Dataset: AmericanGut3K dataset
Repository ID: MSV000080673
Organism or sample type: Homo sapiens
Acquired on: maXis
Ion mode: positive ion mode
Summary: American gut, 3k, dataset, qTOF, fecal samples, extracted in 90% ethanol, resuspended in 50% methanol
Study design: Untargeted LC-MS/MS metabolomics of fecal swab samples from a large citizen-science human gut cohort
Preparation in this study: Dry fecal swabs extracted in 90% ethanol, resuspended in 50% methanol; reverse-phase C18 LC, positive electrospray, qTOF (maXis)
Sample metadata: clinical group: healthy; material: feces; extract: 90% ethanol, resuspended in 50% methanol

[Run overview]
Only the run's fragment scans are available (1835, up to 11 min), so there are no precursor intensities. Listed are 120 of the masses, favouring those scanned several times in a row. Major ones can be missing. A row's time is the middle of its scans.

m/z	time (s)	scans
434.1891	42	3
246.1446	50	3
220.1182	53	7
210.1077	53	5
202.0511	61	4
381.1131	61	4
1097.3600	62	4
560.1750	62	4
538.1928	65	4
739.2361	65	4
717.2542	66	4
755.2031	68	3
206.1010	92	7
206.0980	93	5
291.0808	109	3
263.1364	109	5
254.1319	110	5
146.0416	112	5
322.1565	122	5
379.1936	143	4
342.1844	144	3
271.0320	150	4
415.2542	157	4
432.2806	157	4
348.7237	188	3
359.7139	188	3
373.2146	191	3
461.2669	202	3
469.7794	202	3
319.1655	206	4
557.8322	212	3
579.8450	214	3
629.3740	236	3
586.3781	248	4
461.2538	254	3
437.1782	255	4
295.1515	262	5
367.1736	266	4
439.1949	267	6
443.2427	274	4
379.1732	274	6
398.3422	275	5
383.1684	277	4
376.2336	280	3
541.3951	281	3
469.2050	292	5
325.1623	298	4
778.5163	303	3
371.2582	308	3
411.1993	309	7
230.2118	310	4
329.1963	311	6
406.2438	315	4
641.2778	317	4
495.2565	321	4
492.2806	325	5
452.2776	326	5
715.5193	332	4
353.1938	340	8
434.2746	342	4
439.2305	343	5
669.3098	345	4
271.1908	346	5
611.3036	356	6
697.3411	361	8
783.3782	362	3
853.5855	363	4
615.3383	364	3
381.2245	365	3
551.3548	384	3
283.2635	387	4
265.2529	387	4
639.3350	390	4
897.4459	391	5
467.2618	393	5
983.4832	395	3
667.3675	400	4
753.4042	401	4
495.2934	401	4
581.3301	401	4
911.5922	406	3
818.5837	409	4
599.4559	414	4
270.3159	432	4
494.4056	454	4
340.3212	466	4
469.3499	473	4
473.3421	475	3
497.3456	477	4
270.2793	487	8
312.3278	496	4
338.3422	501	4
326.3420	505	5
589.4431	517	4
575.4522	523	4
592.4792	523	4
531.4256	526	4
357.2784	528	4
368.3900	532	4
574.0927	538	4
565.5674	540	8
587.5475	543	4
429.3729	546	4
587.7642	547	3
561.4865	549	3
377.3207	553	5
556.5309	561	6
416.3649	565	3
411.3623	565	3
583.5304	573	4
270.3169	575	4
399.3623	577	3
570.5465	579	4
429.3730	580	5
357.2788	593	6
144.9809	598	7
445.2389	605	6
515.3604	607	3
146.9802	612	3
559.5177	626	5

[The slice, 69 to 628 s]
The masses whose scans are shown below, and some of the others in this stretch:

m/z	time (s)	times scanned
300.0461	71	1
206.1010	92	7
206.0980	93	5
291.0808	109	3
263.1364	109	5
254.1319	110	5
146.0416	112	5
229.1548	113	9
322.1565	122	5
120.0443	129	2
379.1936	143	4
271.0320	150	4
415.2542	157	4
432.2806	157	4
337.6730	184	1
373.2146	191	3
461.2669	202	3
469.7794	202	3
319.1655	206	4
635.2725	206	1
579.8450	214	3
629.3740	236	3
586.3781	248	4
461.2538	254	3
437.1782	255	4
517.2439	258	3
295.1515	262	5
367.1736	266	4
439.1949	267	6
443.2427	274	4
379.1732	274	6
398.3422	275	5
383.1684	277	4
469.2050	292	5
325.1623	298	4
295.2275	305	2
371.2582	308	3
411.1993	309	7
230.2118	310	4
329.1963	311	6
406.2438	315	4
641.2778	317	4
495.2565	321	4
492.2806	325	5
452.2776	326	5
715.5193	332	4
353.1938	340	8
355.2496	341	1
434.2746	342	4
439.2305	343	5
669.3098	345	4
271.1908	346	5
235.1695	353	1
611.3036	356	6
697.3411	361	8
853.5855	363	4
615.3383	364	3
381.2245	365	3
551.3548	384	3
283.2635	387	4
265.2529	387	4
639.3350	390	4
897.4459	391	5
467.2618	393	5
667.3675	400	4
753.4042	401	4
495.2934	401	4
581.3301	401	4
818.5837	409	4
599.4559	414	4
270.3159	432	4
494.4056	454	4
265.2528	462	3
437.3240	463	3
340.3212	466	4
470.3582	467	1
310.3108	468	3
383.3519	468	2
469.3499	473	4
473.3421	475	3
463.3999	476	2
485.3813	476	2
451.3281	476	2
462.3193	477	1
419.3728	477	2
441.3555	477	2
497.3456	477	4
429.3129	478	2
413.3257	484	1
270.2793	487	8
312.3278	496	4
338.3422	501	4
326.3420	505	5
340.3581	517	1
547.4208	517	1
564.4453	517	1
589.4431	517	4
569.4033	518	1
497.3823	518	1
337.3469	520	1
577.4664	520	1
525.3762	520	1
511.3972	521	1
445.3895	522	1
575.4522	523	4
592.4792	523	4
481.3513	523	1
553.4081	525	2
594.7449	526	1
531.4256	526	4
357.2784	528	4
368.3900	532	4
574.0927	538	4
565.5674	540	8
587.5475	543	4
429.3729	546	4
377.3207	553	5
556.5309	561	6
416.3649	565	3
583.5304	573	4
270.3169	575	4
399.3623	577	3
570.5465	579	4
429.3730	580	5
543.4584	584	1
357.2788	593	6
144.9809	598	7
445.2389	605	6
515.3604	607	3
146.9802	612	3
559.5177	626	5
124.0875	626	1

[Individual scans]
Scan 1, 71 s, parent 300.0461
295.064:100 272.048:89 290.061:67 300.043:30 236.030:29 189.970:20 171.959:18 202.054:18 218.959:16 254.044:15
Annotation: Losses from the precursor: CH2O2 + H2O to 236.030.

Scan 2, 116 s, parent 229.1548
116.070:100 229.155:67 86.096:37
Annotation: Likely formula C11H20N2O3 ([M+H]+, ion C11H21N2O3+). Estimated probability 0.98. Class: Carboxylic acids and derivatives.
Ranked candidates for C11H20N2O3 [M+H]+:
  H-Ile-Pro-OH, CCC(C)C(N)C(=O)N1CCCC1C(=O)O (17%)
  Leucylproline, CC(C)CC(N)C(=O)N1CCCC1C(=O)O (14%)
  not listed (69%)
Peak assignments:
  86.096: C5H12N+
  116.070: C5H10NO2+
  229.155: C11H21N2O3+ (precursor)

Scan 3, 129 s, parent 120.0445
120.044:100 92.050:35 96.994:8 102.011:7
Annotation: Likely formula C7H5NO ([M+H]+, ion C7H6NO+). Estimated probability 0.96.
Peak assignments:
  92.050: C6H6N+
  120.044: C7H6NO+ (precursor)

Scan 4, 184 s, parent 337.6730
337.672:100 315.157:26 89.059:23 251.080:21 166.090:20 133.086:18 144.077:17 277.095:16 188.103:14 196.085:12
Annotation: Small ions: 89.059 C4H9O2+.

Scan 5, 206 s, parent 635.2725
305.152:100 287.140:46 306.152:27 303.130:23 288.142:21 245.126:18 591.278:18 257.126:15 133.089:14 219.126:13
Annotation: Likely formula C33H38N4O9 ([M+H]+, ion C33H39N4O9+). This scan alone may not settle the call. Estimated probability 0.71.
Peak assignments:
  257.126: C15H17N2O2+
  303.130: C11H19N4O6+
  305.152: C21H21O2+
  591.278: C32H39N4O7+

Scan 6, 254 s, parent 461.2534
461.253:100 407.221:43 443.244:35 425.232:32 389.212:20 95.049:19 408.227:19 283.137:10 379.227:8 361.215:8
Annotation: The ion is C26H37O7+. Estimated probability 0.98.
Peak assignments:
  95.049: C6H7O+
  361.215: C25H29O2+
  379.227: C25H31O3+
  389.212: C26H29O3+
  407.221: C26H31O4+
  425.232: C26H33O5+
  443.244: C26H35O6+
  461.253: C26H37O7+ (precursor)

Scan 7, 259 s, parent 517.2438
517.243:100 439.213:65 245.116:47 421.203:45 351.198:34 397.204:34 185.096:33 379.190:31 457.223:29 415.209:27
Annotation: Likely formula C28H36O9 ([M+H]+, ion C28H37O9+). Estimated probability 0.91.
Peak assignments:
  185.096: C13H13O+
  245.116: C15H17O3+
  379.190: C24H27O4+
  415.209: C24H31O6+
  439.213: C26H31O6+
  457.223: C26H33O7+
  517.243: C28H37O9+ (precursor)

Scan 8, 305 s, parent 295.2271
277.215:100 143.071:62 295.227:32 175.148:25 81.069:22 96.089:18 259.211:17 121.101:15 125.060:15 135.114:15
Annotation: The ion is C18H31O3+. Estimated probability 0.99.
Peak assignments:
  81.069: C6H9+
  121.101: C9H13+
  125.060: C7H9O2+
  143.071: C7H11O3+
  175.148: C13H19+
  277.215: C18H29O2+
  295.227: C18H31O3+ (precursor)

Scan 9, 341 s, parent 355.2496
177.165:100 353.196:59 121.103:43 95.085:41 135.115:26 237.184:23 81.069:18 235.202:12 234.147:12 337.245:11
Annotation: Ion formula probably C20H35O5+. This scan alone may not settle the call.

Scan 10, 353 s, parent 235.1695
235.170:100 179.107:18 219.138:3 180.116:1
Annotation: Likely formula C15H22O2 ([M+H]+, ion C15H23O2+). Estimated probability 0.91.
Ranked candidates for C15H22O2 [M+H]+:
  butyl 4-tert-butylbenzoate, CCCCOC(=O)c1ccc(C(C)(C)C)cc1 (7%)
  butyl 3-tert-butylbenzoate, CCCCOC(=O)c1cccc(C(C)(C)C)c1 (3%)
  not listed (90%)
Peak assignments:
  179.107: C11H15O2+
  219.138: C14H19O2+
  235.170: C15H23O2+ (precursor)

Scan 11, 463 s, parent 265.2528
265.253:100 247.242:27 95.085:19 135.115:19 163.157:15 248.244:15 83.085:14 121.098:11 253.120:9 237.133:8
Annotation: The ion is C18H33O+.

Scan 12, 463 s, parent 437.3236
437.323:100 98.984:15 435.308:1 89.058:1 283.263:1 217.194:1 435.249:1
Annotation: Ion formula probably C24H46NaO5+. This ion alone may not settle the call. Estimated probability 0.68.
Peak assignments:
  217.194: C16H25+
  283.263: C18H35O2+
  437.323: C24H46NaO5+ (precursor)

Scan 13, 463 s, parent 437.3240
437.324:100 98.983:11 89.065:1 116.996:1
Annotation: Ion formula probably C24H46NaO5+. This ion alone may not settle the call. Estimated probability 0.70.

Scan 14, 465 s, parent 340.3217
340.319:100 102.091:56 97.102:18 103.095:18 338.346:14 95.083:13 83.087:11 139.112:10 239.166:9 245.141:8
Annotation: Likely formula C21H41NO2 ([M+H]+, ion C21H42NO2+).

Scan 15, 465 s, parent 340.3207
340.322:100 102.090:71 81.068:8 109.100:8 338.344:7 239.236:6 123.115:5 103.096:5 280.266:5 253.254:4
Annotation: The ion is C21H42NO2+. This scan alone may not settle the call.

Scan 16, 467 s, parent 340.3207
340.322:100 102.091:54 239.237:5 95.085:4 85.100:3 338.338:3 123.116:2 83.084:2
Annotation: The ion is C21H42NO2+. Estimated probability 1.00.
Peak assignments:
  85.100: C6H13+
  95.085: C7H11+
  102.091: C5H12NO+
  123.116: C9H15+
  239.237: C16H31O+
  340.322: C21H42NO2+ (precursor)

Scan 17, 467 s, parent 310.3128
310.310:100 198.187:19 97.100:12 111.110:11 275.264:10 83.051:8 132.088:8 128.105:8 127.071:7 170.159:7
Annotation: No annotation.

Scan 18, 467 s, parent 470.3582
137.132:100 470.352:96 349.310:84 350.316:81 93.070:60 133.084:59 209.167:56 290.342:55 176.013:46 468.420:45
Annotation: Small ions: 137.132 C10H17+, 93.070 C7H9+.

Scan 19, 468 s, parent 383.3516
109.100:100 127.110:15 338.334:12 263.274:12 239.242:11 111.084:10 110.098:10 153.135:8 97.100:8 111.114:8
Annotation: Likely formula C24H46O3 ([M+H]+, ion C24H47O3+). Estimated probability 0.75.
Peak assignments:
  109.100: C8H13+
  263.274: C19H35+

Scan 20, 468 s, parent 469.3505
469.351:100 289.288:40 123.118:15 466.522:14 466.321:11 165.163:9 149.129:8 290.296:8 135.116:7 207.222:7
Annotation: Ion formula probably C27H49O6+. This scan alone may not settle the call.

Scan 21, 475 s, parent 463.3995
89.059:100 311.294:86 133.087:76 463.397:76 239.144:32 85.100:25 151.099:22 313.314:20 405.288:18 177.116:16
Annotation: The ion is C26H55O6+. This scan alone may not settle the call.

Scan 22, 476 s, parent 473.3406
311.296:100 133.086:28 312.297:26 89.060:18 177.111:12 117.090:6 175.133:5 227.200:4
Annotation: Ion formula probably C28H45N2O4+. This scan alone may not settle the call.

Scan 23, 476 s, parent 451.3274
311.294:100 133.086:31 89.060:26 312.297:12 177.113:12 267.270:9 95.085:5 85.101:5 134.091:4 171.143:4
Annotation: Formula candidates: C23H47O8+, score 0.47. Small ions: 95.085 C7H11+, 89.060 C4H9O2+, 85.101 C6H13+.

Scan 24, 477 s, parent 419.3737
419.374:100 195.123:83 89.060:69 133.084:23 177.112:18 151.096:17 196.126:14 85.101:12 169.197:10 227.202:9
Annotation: Likely formula C24H50O5 ([M+H]+, ion C24H51O5+). This scan alone may not settle the call. Estimated probability 0.85.
Ranked candidates for C24H50O5 [M+H]+:
  2-[2-[2-(2-hexadecoxyethoxy)ethoxy]ethoxy]ethanol, CCCCCCCCCCCCCCCCOCCOCCOCCOCCO (31%)
  1-[2-[2-[2-(2-hexoxyethoxy)ethoxy]ethoxy]ethoxy]decane, CCCCCCCCCCOCCOCCOCCOCCOCCCCCC (3%)
  1-[2-[2-[2-(2-octoxyethoxy)ethoxy]ethoxy]ethoxy]octane, CCCCCCCCOCCOCCOCCOCCOCCCCCCCC (3%)
  not listed (63%)
Peak assignments:
  85.101: C6H13+
  151.096: C6H15O4+
  195.123: C8H19O5+
  227.202: C14H27O2+
  419.374: C24H51O5+ (precursor)

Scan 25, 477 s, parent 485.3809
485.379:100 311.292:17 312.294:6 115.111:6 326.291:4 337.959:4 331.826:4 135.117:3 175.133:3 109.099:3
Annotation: Ion formula probably C28H53O6+. This scan alone may not settle the call.

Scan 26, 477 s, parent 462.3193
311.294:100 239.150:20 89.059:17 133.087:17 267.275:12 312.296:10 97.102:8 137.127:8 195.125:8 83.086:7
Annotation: Ion formula probably C27H44NO5+. This scan alone may not settle the call. Estimated probability 0.81.
Ranked candidates for C27H40O5 [M+NH4]+:
  CC1CCC2(OC1)OC1CC3C4CCC5CC(O)CCC5(C)C4C(=O)C(=O)C3(C)C1C2C (10%)
  CC1COC2(OC3CC4C5CCC6CC(O)CCC6(C)C5CC(=O)C4(C)C3C2C)C(=O)C1 (7%)
  Nummularogenin, CC1CCC2(OC1)OC1CC3C4CCC5CC(O)C(=O)CC5(C)C4CC(=O)C3(C)C1C2C (6%)
  not listed (77%)
Peak assignments:
  83.086: C6H11+
  97.102: C7H13+
  239.150: C13H21NO3+•
  311.294: C20H39O2+

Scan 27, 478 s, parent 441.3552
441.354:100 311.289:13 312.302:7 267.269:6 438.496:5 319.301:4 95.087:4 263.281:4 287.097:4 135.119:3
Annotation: Comes out with scan 24, and together they fit one molecule, C24H50O5, as [M+H]+ there and [M+Na]+ here. Without that clue: Ion formula probably C26H49O5+. This scan alone may not settle the call.

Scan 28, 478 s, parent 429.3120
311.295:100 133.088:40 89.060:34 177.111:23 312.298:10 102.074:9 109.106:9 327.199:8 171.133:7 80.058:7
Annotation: Small ions: 89.060 C4H9O2+.

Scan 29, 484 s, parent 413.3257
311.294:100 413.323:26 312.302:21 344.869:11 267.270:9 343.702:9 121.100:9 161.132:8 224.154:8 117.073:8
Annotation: The ion is C24H45O5+. This ion alone may not settle the call. Estimated probability 0.91.
Peak assignments:
  161.132: C12H17+
  311.294: C20H39O2+

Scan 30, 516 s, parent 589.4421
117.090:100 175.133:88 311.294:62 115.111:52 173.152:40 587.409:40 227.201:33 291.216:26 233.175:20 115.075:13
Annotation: Ion formula probably C36H61O6+. This scan alone may not settle the call. Estimated probability 0.60.
Peak assignments:
  115.075: C6H11O2+
  115.111: C7H15O+
  117.090: C6H13O2+
  175.133: C9H19O3+
  227.201: C14H27O2+
  233.175: C12H25O4+
  291.216: C15H31O5+
  311.294: C20H39O2+

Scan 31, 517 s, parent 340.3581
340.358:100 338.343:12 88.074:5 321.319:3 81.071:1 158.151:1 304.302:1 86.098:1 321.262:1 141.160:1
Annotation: The ion is C22H46NO+. This scan alone may not settle the call.

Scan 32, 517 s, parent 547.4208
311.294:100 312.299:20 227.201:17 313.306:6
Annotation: Ion formula probably C30H59O8+. This scan alone may not settle the call. Estimated probability 0.73.
Peak assignments:
  227.201: C14H27O2+
  311.294: C20H39O2+

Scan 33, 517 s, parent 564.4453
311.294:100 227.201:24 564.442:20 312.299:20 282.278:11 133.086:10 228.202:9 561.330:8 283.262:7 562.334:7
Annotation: Likely formula C30H58O8 ([M+NH4]+, ion C30H62NO8+). This scan alone may not settle the call. Estimated probability 0.80.
Ranked candidates for C30H58O8 [M+NH4]+:
  CCCCCCCCCCCCCCCCCC(=O)OCCOCCOCCOCCOCCC(=O)OC (33%)
  CCCCCCCCCCCCCCCCCC(=O)OCCOCCOCCOCCOCCOC(C)=O (8%)
  not listed (59%)
Peak assignments:
  227.201: C14H27O2+
  282.278: C18H36NO+
  283.262: C18H35O2+
  311.294: C20H39O2+
  564.442: C30H62NO8+ (precursor)

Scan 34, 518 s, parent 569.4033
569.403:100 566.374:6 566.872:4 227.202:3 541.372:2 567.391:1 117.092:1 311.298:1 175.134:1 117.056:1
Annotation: Appears at about the same time as scan 33, and the two masses fit one molecule, C30H58O8, as [M+NH4]+ there and [M+Na]+ here. So this ion is probably C30H58NaO8+.

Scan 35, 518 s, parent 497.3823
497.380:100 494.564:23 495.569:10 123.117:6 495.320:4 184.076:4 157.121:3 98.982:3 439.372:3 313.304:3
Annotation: Small ions: 123.117 C9H15+.

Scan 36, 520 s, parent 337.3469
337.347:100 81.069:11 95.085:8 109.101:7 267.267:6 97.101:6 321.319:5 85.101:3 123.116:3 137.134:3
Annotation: Ion formula probably C23H45O+. Estimated probability 0.60.
Peak assignments:
  81.069: C6H9+
  85.101: C6H13+
  95.085: C7H11+
  97.101: C7H13+
  109.101: C8H13+
  123.116: C9H15+
  267.267: C18H35O+
  337.347: C23H45O+ (precursor)

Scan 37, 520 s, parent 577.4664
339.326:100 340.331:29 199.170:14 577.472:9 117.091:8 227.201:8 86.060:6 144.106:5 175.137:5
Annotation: Likely formula C32H64O8 ([M+H]+, ion C32H65O8+). Estimated probability 0.87.
Ranked candidates for C32H64O8 [M+H]+:
  CCCCCCCCCCCCCCCCCC(=O)OCCCCOCCOCCOCCOCCOCCO (11%)
  CCCCCCCCCCCCCCCCCCCC(=O)OCCOCCOCCOCCOCCOCCO (in silico) (10%)
  not listed (79%)
Peak assignments:
  117.091: C6H13O2+
  227.201: C14H27O2+
  339.326: C22H43O2+
  577.472: C32H65O8+ (precursor)

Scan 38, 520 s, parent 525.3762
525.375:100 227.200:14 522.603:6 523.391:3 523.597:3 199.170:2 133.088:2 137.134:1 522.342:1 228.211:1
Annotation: The ion is C28H54NaO7+. This ion alone may not settle the call.

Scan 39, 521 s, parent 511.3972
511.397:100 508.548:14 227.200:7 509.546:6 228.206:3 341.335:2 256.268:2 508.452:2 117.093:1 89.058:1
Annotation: Ion formula probably C28H56NaO6+. This scan alone may not settle the call.

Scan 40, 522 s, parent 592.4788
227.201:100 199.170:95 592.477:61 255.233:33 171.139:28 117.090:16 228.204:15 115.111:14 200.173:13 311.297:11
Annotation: Ion formula probably C32H66NO8+. This ion alone may not settle the call.

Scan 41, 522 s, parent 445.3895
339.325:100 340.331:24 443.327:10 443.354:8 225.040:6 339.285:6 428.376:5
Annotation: Ion formula probably C26H53O5+. Estimated probability 0.63.
Ranked candidates for C26H52O5 [M+H]+:
  2-[2-(2-hydroxyethoxy)ethoxy]ethyl icosanoate, CCCCCCCCCCCCCCCCCCCC(=O)OCCOCCOCCO (18%)
  2-[2-(2-hydroxyethoxy)ethoxy]ethyl 2,2-dihexyloctanoate, CCCCCCC(CCCCCC)(CCCCCC)C(=O)OCCOCCOCCO (11%)
  CCCCC(CC)CC(CC)(CC(CC)CCCC)C(=O)OCCOCCOCCO (9%)
  2-[2-[2-(2-octadec-1-enoxyethoxy)ethoxy]ethoxy]ethanol, CCCCCCCCCCCCCCCCC=COCCOCCOCCOCCO (5%)
  not listed (57%)
Peak assignments:
  339.325: C22H43O2+

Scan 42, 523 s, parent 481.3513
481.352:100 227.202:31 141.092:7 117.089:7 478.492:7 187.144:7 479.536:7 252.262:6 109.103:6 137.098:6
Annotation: Ion formula probably C26H50NaO6+. This ion alone may not settle the call.

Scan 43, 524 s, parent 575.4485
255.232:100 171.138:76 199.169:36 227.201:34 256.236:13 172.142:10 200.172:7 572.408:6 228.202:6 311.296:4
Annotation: Ion formula probably C32H63O8+. Estimated probability 0.64.
Ranked candidates for C32H62O8 [M+H]+:
  CCCCCCCCCCCCCC(=O)OCCOCCOCCOCCOCCOC(=O)CCCCCCC (in silico) (16%)
  not listed (84%)
Peak assignments:
  171.138: C10H19O2+
  199.169: C12H23O2+
  227.201: C14H27O2+
  255.232: C16H31O2+

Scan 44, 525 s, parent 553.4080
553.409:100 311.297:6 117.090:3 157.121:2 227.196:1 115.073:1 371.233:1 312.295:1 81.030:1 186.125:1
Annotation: Ion formula probably C30H58NaO7+. This ion alone may not settle the call.

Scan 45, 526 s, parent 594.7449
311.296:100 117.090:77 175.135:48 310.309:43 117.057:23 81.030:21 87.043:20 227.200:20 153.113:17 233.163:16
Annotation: Small ions: 153.113 C7H13N4+, 87.043 C4H7O2+.

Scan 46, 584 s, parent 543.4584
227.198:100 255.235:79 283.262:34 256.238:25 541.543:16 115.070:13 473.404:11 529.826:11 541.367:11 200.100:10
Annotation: Ion formula probably C32H63O6+. This scan alone may not settle the call. Some main peaks are unassigned, so the spectrum may be mixed.

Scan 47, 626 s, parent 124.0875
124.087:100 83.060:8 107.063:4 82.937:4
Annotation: The ion is C6H10N3+. Estimated probability 0.95.
Peak assignments:
  83.060: C4H7N2+
  124.087: C6H10N3+ (precursor)

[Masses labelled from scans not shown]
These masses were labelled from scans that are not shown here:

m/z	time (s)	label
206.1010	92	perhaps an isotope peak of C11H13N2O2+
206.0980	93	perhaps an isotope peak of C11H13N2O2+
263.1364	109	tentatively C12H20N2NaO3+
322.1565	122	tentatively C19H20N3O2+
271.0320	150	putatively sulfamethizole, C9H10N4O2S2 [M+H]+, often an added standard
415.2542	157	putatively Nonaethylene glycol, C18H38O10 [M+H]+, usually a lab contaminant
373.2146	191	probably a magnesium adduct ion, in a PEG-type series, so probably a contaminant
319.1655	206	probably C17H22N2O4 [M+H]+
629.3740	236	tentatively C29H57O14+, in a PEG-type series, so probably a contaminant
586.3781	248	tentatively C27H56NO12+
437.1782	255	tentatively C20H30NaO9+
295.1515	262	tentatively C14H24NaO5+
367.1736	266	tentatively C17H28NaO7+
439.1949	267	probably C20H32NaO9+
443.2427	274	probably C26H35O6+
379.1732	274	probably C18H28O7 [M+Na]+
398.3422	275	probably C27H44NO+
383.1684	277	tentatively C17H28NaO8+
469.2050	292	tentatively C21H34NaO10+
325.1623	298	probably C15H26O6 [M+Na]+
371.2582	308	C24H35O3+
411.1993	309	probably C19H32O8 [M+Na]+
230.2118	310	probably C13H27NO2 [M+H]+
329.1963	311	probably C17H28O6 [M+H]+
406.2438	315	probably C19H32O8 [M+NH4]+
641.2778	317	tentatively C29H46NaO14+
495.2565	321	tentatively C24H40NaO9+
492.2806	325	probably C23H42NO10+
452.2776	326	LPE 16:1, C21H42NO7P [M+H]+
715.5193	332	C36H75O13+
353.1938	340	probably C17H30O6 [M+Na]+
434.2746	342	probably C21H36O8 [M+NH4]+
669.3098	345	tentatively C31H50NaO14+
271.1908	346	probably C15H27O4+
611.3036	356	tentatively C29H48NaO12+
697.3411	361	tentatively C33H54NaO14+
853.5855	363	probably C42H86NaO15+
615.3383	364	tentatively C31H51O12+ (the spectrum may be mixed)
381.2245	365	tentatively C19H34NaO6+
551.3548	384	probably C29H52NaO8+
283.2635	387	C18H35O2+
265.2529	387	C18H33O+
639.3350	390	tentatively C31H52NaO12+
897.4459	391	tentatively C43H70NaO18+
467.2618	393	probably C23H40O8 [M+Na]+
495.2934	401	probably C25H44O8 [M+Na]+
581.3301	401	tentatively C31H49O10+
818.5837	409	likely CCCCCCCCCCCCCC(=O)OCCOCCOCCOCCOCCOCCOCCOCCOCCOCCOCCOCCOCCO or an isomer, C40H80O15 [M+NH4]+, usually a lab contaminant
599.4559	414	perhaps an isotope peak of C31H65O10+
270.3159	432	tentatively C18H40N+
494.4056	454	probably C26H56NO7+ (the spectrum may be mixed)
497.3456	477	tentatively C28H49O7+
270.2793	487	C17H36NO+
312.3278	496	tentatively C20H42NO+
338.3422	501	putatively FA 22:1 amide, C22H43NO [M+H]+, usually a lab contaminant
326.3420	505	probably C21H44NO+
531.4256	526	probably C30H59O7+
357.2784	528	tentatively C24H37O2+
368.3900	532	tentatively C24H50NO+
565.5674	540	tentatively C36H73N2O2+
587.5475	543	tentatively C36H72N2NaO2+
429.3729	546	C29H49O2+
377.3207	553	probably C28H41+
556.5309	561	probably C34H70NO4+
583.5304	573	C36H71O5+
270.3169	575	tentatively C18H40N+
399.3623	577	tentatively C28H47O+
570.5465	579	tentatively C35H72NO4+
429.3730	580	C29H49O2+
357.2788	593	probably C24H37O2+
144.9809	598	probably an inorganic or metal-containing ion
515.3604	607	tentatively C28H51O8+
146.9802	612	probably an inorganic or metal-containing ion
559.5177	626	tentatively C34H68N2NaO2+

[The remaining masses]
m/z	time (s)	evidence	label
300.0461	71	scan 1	unknown
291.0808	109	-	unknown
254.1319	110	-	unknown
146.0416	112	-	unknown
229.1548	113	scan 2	probably C11H20N2O3 [M+H]+
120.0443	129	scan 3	probably C7H5NO [M+H]+
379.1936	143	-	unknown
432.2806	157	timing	probably [M+NH4]+ of the molecule that gives 415.2542 (putatively Nonaethylene glycol), usually a lab contaminant
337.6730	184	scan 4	unknown
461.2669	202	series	probably a PEG-type polymer or detergent, one of a series with steps of C2H4O
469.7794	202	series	probably a PEG-type polymer or detergent, one of a series with steps of C2H4O
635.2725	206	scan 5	probably C33H38N4O9 [M+H]+
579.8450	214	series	probably a PEG-type polymer or detergent, one of a series with steps of C2H4O
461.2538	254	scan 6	C26H37O7+
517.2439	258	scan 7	probably C28H36O9 [M+H]+
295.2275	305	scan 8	C18H31O3+
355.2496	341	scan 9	tentatively C20H35O5+
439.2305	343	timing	probably [M+Na]+ of the molecule that gives 434.2746 (C21H36O8)
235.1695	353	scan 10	probably C15H22O2 [M+H]+
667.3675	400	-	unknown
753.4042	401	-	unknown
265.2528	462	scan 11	probably C18H33O+
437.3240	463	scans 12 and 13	tentatively C24H46NaO5+
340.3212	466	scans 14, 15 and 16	probably C21H41NO2 [M+H]+
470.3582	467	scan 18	unknown
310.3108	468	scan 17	unknown
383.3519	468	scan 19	probably C24H46O3 [M+H]+
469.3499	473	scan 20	tentatively C27H49O6+
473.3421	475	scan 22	tentatively C28H45N2O4+
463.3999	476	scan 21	probably C26H55O6+
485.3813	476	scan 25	tentatively C28H53O6+
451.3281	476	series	probably a PEG-type polymer or detergent, one of a series with steps of C2H4O
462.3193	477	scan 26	tentatively C27H44NO5+
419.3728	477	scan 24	probably C24H50O5 [M+H]+
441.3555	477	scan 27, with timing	tentatively C26H49O5+, though it may just be [M+Na]+ of the molecule that gives 419.3728 (C24H50O5)
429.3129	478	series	probably a PEG-type polymer or detergent, one of a series with steps of C2H4O
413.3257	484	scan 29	probably C24H45O5+
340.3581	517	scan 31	probably C22H46NO+
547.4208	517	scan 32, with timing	probably [M+H]+ of the molecule that gives 564.4453 (C30H58O8)
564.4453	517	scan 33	probably C30H58O8 [M+NH4]+
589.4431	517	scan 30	tentatively C36H61O6+
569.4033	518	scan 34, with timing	probably [M+Na]+ of the molecule that gives 564.4453 (C30H58O8)
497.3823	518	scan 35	unknown
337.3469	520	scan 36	tentatively C23H45O+
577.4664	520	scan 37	probably C32H64O8 [M+H]+
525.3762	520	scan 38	probably C28H54NaO7+
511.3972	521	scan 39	tentatively C28H56NaO6+
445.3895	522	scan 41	tentatively C26H53O5+
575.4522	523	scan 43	tentatively C32H63O8+
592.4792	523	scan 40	tentatively C32H66NO8+
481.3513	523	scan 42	tentatively C26H50NaO6+
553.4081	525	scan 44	tentatively C30H58NaO7+
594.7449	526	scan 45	unknown
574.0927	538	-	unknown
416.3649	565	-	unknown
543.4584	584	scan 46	tentatively C32H63O6+ (the spectrum may be mixed)
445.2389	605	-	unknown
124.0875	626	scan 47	C6H10N3+

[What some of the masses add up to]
- At 157 s, 2 masses probably come from one molecule, putatively Nonaethylene glycol (C18H38O10), usually a lab contaminant: 415.2542 [M+H]+ and 432.2806 [M+NH4]+.
- At 342 s, 2 masses probably come from one molecule, C21H36O8: 434.2746 [M+NH4]+ and 439.2305 [M+Na]+.
- At 517 s, 3 masses probably come from one molecule, C30H58O8: 564.4453 [M+NH4]+, 547.4208 [M+H]+ and 569.4033 [M+Na]+.